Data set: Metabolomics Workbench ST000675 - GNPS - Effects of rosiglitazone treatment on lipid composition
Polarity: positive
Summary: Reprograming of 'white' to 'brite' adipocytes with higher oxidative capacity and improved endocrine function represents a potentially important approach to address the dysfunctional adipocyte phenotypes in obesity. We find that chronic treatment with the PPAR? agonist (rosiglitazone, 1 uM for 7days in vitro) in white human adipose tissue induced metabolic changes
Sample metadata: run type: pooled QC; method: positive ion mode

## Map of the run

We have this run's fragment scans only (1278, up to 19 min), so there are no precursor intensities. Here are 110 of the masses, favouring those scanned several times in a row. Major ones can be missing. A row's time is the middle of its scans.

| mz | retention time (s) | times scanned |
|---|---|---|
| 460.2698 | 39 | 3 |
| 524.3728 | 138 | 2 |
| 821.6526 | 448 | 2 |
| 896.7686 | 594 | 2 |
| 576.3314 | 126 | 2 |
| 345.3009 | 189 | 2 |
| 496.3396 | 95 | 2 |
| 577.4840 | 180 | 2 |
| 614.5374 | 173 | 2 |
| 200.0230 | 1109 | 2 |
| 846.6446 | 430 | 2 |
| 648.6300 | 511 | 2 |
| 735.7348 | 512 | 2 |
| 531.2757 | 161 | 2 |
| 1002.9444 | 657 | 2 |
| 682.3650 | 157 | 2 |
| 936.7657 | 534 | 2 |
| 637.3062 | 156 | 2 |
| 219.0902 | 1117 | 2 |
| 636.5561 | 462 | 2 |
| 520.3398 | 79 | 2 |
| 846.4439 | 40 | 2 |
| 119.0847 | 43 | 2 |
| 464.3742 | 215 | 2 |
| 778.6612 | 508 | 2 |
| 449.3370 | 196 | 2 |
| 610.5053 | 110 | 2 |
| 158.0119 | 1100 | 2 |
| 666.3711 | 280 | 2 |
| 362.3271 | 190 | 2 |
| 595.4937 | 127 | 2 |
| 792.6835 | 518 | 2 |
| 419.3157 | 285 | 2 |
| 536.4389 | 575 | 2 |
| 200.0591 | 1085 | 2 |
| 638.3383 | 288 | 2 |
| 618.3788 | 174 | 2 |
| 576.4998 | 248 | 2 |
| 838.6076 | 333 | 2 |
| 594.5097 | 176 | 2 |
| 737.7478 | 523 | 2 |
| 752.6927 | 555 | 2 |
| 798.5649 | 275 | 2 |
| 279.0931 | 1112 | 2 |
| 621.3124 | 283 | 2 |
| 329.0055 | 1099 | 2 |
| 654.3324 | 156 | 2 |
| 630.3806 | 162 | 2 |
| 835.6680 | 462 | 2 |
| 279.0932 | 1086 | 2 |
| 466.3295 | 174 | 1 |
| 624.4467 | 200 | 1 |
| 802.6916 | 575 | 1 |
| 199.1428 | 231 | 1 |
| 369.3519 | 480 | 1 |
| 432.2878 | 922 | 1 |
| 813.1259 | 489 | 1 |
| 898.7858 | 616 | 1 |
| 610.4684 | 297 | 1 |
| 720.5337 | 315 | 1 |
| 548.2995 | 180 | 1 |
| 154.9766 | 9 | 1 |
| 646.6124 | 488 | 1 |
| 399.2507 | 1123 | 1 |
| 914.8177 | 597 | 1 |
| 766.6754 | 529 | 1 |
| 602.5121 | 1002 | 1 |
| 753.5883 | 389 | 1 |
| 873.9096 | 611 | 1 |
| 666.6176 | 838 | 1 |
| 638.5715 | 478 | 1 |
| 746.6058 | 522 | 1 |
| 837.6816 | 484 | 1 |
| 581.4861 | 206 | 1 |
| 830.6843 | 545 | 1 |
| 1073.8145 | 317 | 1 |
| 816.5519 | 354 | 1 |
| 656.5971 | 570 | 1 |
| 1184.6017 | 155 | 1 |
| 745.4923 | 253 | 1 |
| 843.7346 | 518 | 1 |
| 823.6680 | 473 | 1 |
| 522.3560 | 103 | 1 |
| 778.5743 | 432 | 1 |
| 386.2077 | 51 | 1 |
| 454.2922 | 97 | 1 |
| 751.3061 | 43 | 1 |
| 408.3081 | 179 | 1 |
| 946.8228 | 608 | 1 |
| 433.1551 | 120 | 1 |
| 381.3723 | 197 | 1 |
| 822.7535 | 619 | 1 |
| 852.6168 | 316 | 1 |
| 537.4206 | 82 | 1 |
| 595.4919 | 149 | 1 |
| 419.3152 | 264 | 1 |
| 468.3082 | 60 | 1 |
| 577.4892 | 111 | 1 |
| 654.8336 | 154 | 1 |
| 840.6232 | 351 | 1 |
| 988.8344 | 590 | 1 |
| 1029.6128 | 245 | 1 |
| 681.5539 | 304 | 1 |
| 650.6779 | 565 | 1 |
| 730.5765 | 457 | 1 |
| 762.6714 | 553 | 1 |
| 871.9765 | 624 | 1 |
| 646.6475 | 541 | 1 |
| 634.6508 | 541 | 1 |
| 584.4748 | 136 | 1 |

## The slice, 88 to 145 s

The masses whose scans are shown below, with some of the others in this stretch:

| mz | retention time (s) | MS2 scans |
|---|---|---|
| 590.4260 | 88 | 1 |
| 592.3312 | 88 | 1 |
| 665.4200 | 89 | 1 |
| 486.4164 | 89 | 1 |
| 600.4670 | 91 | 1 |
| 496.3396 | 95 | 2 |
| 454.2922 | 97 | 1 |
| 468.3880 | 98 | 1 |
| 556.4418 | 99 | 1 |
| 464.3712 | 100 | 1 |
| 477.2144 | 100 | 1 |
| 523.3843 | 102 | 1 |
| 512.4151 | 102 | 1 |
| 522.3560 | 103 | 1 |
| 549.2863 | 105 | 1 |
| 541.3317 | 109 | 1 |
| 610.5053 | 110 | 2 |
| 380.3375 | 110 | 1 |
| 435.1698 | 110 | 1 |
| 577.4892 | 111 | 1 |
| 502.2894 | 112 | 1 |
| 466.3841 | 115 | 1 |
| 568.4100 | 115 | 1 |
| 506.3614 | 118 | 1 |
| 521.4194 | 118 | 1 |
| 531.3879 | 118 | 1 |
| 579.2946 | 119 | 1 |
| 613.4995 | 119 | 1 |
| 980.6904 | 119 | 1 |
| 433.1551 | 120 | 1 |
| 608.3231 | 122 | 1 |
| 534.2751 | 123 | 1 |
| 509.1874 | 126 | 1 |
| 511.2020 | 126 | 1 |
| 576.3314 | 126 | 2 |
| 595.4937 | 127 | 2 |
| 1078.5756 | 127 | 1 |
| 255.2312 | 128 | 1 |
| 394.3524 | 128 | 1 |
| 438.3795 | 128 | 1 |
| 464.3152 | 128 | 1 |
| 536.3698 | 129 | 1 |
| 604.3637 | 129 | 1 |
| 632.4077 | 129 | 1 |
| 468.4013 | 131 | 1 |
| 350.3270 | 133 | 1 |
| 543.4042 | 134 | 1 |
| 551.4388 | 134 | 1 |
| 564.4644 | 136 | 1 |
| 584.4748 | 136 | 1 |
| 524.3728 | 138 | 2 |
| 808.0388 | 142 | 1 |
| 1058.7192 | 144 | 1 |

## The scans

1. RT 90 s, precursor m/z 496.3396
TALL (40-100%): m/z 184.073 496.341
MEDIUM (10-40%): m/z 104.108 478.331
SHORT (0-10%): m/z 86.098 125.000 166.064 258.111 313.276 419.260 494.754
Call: LPC 16:0, C24H50NO7P, [M+H]+; lysophosphatidylcholine by its class-specific fragments.
Peaks: 104.108 C5H14NO+; 125.000 C2H6O4P+; 184.073 C5H15NO4P+; 313.276 C19H37O3+; 478.331 C24H49NO6P+ (loss of H2O); 496.341 C24H51NO7P+ precursor

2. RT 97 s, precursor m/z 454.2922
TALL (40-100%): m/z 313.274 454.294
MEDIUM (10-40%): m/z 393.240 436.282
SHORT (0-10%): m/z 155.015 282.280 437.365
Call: LPE 16:0, C21H44NO7P, [M+H]+; lysophosphatidylethanolamine by its class-specific fragments.
Peaks: 282.280 C18H36NO+; 313.274 C19H37O3+; 393.240 C19H38O6P+ (loss of C2H7NO); 436.282 C21H43NO6P+ (loss of H2O); 454.294 C21H45NO7P+ precursor

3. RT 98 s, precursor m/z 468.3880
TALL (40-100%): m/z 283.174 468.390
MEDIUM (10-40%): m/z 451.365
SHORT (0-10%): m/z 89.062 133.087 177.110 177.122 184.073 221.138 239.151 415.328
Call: Likely formula C24H50O7 ([M+NH4]+, ion C24H54NO7+). Likely class: Organooxygen compounds.
Chance of each structure for C24H50O7 [M+NH4]+: 0.45 Hexaethylene glycol monododecyl ether, CCCCCCCCCCCCOCCOCCOCCOCCOCCOCCO; 0.04 CCCCCCCCCCC(C)OCCOCCOCCOCCOCCOCCO (in silico); 0.03 CCCCCCCC(CCCC)OCCOCCOCCOCCOCCOCCO; 0.48 none of these
Peaks: 239.151 C10H23O6+; 283.174 C12H27O7+; 451.365 C24H51O7+ (loss of NH3); 468.390 C24H54NO7+ precursor

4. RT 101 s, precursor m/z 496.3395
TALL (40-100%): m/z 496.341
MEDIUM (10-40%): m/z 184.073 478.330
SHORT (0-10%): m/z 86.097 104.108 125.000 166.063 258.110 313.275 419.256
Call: LPC 16:0, C24H50NO7P, [M+H]+; lysophosphatidylcholine by its class-specific fragments.
Peaks: 86.097 C5H12N+; 104.108 C5H14NO+; 125.000 C2H6O4P+; 184.073 C5H15NO4P+; 313.275 C19H37O3+; 478.330 C24H49NO6P+ (loss of H2O); 496.341 C24H51NO7P+ precursor

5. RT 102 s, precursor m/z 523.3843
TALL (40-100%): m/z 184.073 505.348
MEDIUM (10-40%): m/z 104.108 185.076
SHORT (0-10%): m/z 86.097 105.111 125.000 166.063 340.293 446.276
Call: A weak lead: LPC O-18:2, C26H52NO6P, [M+NH4]+.
Peaks: 104.108 C5H14NO+; 125.000 C2H6O4P+; 184.073 C5H15NO4P+

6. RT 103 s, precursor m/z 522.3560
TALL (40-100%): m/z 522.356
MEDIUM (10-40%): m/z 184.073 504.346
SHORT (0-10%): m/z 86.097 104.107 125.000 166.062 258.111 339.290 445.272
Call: [M+H]+ of LPC 18:1, C26H52NO7P (rule-based lipid annotation).
Peaks: 86.097 C5H12N+; 104.107 C5H14NO+; 125.000 C2H6O4P+; 184.073 C5H15NO4P+; 339.290 C21H39O3+; 504.346 C26H51NO6P+ (loss of H2O); 522.356 C26H53NO7P+ precursor

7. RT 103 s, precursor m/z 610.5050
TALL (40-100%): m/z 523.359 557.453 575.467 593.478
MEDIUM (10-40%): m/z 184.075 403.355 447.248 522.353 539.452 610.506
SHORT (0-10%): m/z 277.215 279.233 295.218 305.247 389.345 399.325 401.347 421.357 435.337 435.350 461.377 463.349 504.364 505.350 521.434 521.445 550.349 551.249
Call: Likely formula C36H64O6 ([M+NH4]+, ion C36H68NO6+).
Peaks: 184.075 C12H10NO+; 277.215 C18H29O2+; 279.233 C18H31O2+; 305.247 C20H33O2+; 403.355 C27H47O2+; 435.350 C27H47O4+; 557.453 C36H61O4+ (loss of 2 H2O + NH3); 575.467 C36H63O5+ (loss of H2O + NH3); 593.478 C36H65O6+ (loss of NH3); 610.506 C36H68NO6+ precursor

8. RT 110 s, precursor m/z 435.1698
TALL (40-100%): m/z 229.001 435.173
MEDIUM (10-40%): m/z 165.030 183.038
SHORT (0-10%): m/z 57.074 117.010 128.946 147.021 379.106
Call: Composition C19H33O7P2+; not identified further. A better scan would help confirm this.

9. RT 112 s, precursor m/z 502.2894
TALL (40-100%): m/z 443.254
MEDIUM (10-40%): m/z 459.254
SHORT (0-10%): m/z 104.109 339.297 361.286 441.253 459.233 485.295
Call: Likely the lipid LPE 18:1 (C23H46NO7P, [M+Na]+).

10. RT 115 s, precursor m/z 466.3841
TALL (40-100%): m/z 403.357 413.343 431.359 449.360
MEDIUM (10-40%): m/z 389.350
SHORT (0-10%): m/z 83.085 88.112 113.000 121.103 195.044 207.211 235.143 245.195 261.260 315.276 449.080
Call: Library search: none. Formula: undetermined. Precursor loses NH3 to 449.360. Fragments with one fitting formula: 88.112 C5H14N+.

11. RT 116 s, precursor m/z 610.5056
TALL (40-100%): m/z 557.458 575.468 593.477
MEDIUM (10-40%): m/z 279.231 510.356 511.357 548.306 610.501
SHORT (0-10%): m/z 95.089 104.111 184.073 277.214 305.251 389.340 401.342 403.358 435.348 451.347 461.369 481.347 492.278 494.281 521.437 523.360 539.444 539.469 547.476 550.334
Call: Likely formula C36H64O6 ([M+NH4]+, ion C36H68NO6+).
Peaks: 279.231 C18H31O2+; 389.340 C26H45O2+; 403.358 C27H47O2+; 435.348 C27H47O4+; 539.444 C36H59O3+; 547.476 C35H63O4+ (loss of CH5NO2); 557.458 C36H61O4+ (loss of 2 H2O + NH3); 575.468 C36H63O5+ (loss of H2O + NH3); 593.477 C36H65O6+ (loss of NH3); 610.501 C36H68NO6+ precursor

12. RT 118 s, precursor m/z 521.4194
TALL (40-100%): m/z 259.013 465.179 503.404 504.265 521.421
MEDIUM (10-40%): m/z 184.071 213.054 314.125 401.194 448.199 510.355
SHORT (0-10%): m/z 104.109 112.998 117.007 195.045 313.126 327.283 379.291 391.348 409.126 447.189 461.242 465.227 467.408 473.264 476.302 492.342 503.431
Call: Ion formula probably C32H57O5+. Some main peaks are unassigned, so the spectrum may be mixed.

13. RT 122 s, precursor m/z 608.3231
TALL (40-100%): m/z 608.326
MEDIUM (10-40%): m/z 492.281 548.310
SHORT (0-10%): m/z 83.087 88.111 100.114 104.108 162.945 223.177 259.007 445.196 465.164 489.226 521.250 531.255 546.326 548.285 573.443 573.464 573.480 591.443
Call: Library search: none. Formula: undetermined. Fragments with one fitting formula: 104.108 C5H14NO+, 88.111 C5H14N+.

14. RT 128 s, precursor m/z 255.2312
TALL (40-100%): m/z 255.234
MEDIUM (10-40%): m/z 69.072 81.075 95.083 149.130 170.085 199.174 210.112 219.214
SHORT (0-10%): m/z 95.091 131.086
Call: Ion formula probably C16H31O2+. A better scan would help confirm this.

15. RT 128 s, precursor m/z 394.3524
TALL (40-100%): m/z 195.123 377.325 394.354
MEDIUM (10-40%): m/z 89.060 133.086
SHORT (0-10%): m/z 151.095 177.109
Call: Likely formula C21H44O5 ([M+NH4]+, ion C21H48NO5+). Likely class: Organooxygen compounds.
Chance of each structure for C21H44O5 [M+NH4]+: 0.26 2-[2-[2-(2-tridecoxyethoxy)ethoxy]ethoxy]ethanol, CCCCCCCCCCCCCOCCOCCOCCOCCO; 0.03 2-[2-[2-[2-(11-methyldodecoxy)ethoxy]ethoxy]ethoxy]ethanol, CC(C)CCCCCCCCCCOCCOCCOCCOCCO; 0.71 none of these
Peaks: 195.123 C8H19O5+; 377.325 C21H45O5+ (loss of NH3); 394.354 C21H48NO5+ precursor

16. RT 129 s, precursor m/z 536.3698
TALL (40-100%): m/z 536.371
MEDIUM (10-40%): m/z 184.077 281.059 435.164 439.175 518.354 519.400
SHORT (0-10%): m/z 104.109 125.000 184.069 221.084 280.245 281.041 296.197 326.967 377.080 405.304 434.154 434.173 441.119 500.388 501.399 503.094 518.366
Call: Ion formula probably C27H55NO7P+.

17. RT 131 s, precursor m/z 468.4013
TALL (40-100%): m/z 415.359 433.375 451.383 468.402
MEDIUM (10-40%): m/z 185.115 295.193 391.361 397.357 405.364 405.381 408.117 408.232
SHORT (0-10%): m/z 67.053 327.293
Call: Ion formula probably C28H54NO4+. A better scan would help confirm this.

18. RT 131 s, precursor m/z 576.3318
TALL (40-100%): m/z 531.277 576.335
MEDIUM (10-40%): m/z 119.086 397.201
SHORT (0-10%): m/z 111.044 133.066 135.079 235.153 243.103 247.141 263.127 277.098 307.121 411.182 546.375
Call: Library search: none. Ranked ion formulas (unconfirmed): C35H46NO6+, score 0.22. Fragments with one fitting formula: 119.086 C9H11+.

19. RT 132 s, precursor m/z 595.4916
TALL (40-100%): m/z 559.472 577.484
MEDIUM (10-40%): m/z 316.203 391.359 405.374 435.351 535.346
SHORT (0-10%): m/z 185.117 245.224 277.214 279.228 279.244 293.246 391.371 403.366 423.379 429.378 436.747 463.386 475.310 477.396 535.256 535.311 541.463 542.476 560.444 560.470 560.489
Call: Likely formula C36H66O6 ([M+H]+, ion C36H67O6+).
Peaks: 185.117 C10H17O3+; 316.203 C20H28O3+•; 391.359 C26H47O2+; 405.374 C27H49O2+; 477.396 C30H53O4+; 541.463 C36H61O3+ (loss of 3 H2O); 559.472 C36H63O4+ (loss of 2 H2O); 577.484 C36H65O5+ (loss of H2O)

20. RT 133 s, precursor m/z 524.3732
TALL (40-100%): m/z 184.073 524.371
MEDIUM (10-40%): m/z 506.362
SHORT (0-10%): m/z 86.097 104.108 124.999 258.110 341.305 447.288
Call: LPC 18:0, C26H54NO7P, [M+H]+; lysophosphatidylcholine by its class-specific fragments. Branching and the place of the chain on the backbone are not determined.
Peaks: 104.108 C5H14NO+; 124.999 C2H6O4P+; 184.073 C5H15NO4P+; 341.305 C21H41O3+; 506.362 C26H53NO6P+ (loss of H2O); 524.371 C26H55NO7P+ precursor

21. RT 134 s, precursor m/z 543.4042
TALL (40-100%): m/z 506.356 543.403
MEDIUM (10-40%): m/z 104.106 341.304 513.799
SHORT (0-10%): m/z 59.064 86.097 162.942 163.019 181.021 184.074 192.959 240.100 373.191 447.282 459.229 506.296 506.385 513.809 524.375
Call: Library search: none. Formula: undetermined. Fragments with one fitting formula: 104.106 C5H14NO+, 86.097 C5H12N+.

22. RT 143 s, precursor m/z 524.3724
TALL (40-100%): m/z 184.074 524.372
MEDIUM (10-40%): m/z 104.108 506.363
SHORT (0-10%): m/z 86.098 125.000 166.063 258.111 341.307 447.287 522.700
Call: [M+H]+ of LPC 18:0, C26H54NO7P (rule-based lipid annotation).
Peaks: 125.000 C2H6O4P+; 184.074 C5H15NO4P+; 341.307 C21H41O3+; 447.287 C23H44O6P+; 506.363 C26H53NO6P+ (loss of H2O); 524.372 C26H55NO7P+ precursor

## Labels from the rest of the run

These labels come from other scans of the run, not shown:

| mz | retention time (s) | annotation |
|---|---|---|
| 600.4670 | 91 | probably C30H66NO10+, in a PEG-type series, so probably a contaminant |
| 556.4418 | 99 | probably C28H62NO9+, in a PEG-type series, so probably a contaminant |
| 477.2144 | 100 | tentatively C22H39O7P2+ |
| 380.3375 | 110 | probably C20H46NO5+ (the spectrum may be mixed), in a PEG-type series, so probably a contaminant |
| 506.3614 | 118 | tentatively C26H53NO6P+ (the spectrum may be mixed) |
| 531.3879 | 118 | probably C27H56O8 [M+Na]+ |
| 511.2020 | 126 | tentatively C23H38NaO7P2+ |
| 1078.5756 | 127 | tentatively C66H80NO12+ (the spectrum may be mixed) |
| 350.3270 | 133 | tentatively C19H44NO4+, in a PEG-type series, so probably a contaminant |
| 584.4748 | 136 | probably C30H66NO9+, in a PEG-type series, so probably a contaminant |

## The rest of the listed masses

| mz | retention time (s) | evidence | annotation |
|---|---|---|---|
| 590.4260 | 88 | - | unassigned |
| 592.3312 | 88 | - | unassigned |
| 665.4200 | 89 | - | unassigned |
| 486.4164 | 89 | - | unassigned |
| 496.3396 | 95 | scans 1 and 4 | LPC 16:0, C24H50NO7P [M+H]+ |
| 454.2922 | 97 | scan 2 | LPE 16:0, C21H44NO7P [M+H]+ |
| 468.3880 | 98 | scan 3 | probably C24H50O7 [M+NH4]+, in a PEG-type series, so probably a contaminant |
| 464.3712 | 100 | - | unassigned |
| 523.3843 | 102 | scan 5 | tentatively LPC O-18:2, C26H52NO6P [M+NH4]+ |
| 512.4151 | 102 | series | likely a PEG-type polymer or detergent, one of a series 44.026 Da apart in neutral mass |
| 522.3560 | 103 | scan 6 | LPC 18:1, C26H52NO7P [M+H]+ |
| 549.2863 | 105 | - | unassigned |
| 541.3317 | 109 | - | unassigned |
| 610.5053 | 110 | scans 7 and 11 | probably C36H64O6 [M+NH4]+ |
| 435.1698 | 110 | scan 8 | probably C19H33O7P2+ |
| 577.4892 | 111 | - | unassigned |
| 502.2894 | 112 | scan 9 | likely LPE 18:1, C23H46NO7P [M+Na]+ |
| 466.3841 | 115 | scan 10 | unassigned |
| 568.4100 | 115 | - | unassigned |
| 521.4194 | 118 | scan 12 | tentatively C32H57O5+ (the spectrum may be mixed) |
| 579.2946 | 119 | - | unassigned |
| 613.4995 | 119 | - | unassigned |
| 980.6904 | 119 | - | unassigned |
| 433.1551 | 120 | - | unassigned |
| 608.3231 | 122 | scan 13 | unassigned |
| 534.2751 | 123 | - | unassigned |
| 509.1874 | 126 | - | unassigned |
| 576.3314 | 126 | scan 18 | unassigned |
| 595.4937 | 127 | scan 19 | probably C36H66O6 [M+H]+ |
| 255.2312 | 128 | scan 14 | tentatively C16H31O2+ |
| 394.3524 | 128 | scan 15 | probably C21H44O5 [M+NH4]+, in a PEG-type series, so probably a contaminant |
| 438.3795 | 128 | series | likely a PEG-type polymer or detergent, one of a series 44.026 Da apart in neutral mass |
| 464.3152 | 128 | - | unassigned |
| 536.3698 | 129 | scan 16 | tentatively C27H55NO7P+ |
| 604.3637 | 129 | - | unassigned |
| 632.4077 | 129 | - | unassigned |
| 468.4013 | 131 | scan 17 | tentatively C28H54NO4+ |
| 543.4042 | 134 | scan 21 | unassigned |
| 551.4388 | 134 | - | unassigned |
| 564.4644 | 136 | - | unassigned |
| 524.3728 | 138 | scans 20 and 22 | LPC 18:0, C26H54NO7P [M+H]+ |
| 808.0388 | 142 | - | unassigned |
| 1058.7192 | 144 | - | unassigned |